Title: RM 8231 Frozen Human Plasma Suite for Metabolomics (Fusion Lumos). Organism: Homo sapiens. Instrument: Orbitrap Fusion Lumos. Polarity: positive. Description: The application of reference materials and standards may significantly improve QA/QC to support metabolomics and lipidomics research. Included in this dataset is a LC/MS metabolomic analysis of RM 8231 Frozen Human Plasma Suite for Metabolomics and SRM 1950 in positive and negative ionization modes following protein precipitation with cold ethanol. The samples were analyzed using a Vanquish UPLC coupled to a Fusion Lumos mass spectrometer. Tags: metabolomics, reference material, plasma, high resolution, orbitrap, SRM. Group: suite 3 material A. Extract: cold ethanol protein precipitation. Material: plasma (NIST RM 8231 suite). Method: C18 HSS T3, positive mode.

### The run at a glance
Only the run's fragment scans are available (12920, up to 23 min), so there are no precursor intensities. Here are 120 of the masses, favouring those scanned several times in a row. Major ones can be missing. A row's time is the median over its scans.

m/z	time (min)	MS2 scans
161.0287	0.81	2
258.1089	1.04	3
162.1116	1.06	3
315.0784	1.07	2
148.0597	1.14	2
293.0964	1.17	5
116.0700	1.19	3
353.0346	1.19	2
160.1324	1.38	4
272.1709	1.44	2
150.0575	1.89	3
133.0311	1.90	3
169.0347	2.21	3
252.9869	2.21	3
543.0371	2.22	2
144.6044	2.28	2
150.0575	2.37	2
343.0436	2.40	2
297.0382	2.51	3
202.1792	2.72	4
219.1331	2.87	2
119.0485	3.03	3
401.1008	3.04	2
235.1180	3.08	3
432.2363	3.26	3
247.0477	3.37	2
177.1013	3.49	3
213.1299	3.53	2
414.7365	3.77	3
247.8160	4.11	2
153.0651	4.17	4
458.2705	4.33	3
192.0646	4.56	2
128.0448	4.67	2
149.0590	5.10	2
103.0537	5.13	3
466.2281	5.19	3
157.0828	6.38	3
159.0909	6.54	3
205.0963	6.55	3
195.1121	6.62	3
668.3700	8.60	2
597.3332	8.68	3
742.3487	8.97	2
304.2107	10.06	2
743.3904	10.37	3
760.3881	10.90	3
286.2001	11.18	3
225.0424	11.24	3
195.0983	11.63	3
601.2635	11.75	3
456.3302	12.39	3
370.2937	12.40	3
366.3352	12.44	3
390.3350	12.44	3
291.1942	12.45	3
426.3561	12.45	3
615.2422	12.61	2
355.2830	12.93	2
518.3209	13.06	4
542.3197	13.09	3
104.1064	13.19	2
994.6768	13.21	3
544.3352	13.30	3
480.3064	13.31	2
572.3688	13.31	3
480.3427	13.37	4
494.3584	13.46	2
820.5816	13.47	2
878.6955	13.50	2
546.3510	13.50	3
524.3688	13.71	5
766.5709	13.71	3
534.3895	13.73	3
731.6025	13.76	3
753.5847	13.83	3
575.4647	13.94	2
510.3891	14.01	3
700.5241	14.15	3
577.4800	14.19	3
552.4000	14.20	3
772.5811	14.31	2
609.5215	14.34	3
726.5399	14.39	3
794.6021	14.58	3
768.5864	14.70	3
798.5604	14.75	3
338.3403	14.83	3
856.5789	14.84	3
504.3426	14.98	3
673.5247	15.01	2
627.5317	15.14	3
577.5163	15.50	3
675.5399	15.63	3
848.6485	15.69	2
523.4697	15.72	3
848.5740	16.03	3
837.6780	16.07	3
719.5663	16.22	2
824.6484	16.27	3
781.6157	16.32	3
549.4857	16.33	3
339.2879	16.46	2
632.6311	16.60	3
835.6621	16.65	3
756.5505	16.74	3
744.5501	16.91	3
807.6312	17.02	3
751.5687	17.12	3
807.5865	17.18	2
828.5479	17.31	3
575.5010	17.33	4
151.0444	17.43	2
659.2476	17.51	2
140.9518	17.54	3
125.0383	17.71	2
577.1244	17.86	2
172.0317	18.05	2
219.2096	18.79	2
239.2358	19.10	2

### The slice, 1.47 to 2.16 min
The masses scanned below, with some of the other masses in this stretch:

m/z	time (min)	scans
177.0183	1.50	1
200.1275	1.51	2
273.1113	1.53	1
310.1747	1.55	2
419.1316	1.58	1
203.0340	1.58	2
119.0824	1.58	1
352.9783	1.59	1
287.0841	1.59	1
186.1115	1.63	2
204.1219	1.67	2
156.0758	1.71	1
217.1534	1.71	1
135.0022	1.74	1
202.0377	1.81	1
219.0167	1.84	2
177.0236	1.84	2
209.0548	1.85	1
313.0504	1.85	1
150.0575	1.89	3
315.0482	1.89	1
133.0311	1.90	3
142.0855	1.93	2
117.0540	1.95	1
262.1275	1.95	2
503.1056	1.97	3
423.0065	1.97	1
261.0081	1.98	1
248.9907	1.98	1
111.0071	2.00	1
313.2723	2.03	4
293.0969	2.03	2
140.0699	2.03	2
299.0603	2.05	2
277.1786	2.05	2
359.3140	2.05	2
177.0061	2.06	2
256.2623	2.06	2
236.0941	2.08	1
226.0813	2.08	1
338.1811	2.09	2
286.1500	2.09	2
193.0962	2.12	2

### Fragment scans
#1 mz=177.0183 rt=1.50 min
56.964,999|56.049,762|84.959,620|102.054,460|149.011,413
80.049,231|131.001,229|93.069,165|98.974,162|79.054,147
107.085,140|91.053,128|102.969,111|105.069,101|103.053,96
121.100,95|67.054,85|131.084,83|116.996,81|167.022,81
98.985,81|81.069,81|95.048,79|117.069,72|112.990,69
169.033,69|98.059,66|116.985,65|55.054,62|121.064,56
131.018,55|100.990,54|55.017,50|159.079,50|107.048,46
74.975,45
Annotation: Probably not a sample metabolite as such: calcium adduct ion, CaC4H8N3ONa+.

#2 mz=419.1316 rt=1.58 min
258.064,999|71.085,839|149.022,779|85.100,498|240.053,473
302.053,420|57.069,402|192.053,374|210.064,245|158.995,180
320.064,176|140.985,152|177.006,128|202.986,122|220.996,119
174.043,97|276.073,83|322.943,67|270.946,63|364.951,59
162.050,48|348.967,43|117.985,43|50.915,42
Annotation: By mass alone: 85.100 C6H13+, 71.085 C5H11+, 57.069 C4H9+. No confident formula. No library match.

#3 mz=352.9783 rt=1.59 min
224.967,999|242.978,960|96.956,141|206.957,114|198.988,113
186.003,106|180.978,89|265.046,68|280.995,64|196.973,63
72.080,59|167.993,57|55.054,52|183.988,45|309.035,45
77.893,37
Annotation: Likely inorganic or metal-containing ion.

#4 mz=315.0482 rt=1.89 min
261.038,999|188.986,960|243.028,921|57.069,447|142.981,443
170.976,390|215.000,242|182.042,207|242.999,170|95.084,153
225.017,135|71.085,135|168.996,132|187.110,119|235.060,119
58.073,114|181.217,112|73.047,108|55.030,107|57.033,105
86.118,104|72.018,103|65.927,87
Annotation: By mass alone: 95.084 C7H11+, 71.085 C5H11+, 57.069 C4H9+, 57.033 C3H5O+. No confident formula. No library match.

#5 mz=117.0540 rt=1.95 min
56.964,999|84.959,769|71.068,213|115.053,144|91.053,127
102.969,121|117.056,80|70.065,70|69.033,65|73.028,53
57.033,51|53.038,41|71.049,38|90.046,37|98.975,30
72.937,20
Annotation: Ion formula probably C5H9O3+. This spectrum alone may not be enough to confirm it. Some main peaks are unassigned, so the spectrum may be mixed.

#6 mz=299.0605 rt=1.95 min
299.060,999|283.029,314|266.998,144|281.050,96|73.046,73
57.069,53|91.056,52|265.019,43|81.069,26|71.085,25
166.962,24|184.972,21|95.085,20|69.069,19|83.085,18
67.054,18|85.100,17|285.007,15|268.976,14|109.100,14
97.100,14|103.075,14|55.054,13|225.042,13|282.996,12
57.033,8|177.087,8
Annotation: By mass alone: 95.085 C7H11+, 81.069 C6H9+, 71.085 C5H11+, 69.069 C5H9+, 57.069 C4H9+. No confident formula. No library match.

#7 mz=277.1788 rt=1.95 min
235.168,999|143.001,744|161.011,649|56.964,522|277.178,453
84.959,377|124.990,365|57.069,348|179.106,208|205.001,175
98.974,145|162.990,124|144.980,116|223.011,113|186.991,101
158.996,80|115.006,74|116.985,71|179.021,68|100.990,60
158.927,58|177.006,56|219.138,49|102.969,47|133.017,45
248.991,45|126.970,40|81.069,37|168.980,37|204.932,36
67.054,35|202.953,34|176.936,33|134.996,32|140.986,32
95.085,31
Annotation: Probably not a sample metabolite as such: calcium adduct ion, CaC11H29N2O3+.

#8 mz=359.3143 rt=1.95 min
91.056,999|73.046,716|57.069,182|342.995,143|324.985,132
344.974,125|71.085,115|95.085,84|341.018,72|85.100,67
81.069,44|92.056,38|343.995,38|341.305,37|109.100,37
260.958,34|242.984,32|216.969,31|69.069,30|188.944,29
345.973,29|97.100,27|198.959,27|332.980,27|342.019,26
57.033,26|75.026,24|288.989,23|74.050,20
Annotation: Assigned ions: 71.085 C5H11+, 57.069 C4H9+. Ion formula C21H43O4+; adduct and structure open. Some main peaks are unassigned, so the spectrum may be mixed.

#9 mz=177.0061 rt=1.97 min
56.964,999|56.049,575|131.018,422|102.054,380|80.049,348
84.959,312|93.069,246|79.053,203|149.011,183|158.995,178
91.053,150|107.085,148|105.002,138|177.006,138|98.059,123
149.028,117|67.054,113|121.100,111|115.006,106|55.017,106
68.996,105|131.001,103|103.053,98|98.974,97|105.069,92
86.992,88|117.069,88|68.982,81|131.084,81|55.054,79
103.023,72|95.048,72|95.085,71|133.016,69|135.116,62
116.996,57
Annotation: Probably not a sample metabolite as such: calcium adduct ion, CaC4H9O5+.

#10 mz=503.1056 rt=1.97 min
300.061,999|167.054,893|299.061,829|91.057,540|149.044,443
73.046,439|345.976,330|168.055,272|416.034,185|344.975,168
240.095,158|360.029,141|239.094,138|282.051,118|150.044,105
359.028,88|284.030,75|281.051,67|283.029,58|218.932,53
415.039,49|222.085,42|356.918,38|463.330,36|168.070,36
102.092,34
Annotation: Likely siloxane background ion.

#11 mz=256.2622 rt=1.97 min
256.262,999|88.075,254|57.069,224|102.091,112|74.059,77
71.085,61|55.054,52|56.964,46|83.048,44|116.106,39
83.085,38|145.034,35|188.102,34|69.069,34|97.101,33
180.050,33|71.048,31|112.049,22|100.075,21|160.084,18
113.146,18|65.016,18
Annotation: Peaks explained: 102.091 C5H12NO+, 88.075 C4H10NO+, 57.069 C4H9+. Likely Palmitamide, CCCCCCCCCCCCCCCC(N)=O or a close isomer (C16H33NO, [M+H]+). Class: Fatty Acyls.

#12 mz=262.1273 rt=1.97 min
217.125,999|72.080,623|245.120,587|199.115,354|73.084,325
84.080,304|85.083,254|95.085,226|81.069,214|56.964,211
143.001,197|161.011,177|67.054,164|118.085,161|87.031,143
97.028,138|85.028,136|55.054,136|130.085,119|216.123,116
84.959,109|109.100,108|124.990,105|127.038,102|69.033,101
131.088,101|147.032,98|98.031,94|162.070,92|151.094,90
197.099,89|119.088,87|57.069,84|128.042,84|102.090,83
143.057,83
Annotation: Mass differences fit C5H8O4 to 130.085. Ion formula C11H20NO6+; adduct and structure open. This scan alone may not settle the call. Some main peaks are unassigned, so the spectrum may be mixed.

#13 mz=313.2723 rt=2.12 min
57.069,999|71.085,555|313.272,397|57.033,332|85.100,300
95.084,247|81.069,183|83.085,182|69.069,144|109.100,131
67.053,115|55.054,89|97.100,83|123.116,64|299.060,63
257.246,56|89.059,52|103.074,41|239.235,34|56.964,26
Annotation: Assigned product ions: 95.084 C7H11+, 85.100 C6H13+, 81.069 C6H9+, 71.085 C5H11+, 57.069 C4H9+, 57.033 C3H5O+. [M+H-H2O]+ of MG 16:0, C19H38O4.

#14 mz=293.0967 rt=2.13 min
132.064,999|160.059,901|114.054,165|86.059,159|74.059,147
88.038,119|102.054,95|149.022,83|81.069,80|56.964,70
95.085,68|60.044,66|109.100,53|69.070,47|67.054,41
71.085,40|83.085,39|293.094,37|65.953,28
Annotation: Fragments: 160.059 C6H10NO4+, 132.064 C5H10NO3+, 114.054 C5H8NO2+. Putatively EDTA (C10H16N2O8, [M+H]+): O=C(O)CN(CCN(CC(=O)O)CC(=O)O)CC(=O)O

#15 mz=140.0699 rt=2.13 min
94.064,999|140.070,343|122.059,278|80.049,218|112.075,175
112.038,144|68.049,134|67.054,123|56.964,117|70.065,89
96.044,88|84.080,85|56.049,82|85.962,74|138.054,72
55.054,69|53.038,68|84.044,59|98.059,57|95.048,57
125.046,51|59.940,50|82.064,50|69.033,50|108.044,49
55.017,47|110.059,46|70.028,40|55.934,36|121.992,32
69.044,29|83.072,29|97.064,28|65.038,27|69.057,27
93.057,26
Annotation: Ion formula C7H10NO2+; adduct and structure open.
Ranked candidates:
deferiprone, Cc1c(O)c(=O)ccn1C as [M+H]+, p=0.07
5-(hydroxymethyl)-1-methylpyrrole-2-carbaldehyde, Cn1c(C=O)ccc1CO as [M+H]+, p=0.06
1,4-dimethylpyridin-1-ium-2,3-diol, Cc1cc[n+](C)c(O)c1O as [M+H]+, p=0.03
none of these, p=0.84

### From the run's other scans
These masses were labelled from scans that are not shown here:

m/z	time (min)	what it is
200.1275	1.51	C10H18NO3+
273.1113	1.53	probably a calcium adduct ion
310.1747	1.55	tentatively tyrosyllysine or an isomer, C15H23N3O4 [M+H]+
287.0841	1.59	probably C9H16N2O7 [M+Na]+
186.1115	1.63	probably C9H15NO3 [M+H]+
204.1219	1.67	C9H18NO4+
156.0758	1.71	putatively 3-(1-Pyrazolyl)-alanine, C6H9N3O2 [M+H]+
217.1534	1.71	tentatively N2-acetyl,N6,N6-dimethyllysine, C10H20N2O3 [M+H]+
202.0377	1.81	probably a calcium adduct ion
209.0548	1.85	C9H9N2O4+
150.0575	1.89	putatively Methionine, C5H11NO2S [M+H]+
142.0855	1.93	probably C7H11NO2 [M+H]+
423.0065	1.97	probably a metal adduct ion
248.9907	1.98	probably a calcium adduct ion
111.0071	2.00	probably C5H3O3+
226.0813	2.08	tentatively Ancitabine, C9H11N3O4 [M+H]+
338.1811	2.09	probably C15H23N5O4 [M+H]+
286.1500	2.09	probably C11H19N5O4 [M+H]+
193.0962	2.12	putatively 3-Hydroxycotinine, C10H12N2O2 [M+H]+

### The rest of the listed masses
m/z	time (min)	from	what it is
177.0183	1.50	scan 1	probably a calcium adduct ion
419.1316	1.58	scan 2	unassigned
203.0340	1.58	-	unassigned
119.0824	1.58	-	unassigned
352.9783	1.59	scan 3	probably an inorganic or metal-containing ion
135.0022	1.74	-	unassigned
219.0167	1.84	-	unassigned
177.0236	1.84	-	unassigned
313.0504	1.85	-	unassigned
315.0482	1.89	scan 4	unassigned
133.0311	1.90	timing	probably [M+H-NH3]+ of the molecule that gives 150.0575 (putatively Methionine)
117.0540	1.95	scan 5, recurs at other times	tentatively C5H9O3+ (the spectrum may be mixed) (perhaps background, or a peak's tail)
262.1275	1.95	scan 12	probably C11H20NO6+ (the spectrum may be mixed)
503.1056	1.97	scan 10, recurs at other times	probably a siloxane background ion (perhaps background, or a peak's tail)
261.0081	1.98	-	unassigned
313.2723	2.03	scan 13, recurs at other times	MG 16:0, C19H38O4 [M+H-H2O]+ (perhaps background, or a peak's tail)
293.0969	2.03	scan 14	putatively EDTA, C10H16N2O8 [M+H]+, usually a lab contaminant
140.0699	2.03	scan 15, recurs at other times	C7H10NO2+ (perhaps background, or a peak's tail)
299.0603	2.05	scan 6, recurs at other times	unassigned (perhaps background, or a peak's tail)
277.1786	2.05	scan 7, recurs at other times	probably a calcium adduct ion (perhaps background, or a peak's tail)
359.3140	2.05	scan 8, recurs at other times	probably C21H43O4+ (the spectrum may be mixed) (perhaps background, or a peak's tail)
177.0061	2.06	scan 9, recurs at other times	probably a calcium adduct ion (perhaps background, or a peak's tail)
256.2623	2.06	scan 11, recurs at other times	likely Palmitamide or an isomer, C16H33NO [M+H]+, usually a lab contaminant (perhaps background, or a peak's tail)
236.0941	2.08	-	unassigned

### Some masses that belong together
- At 1.89 min, 2 masses probably come from one molecule, putatively Methionine (C5H11NO2S): 150.0575 [M+H]+ and 133.0311 [M+H-NH3]+.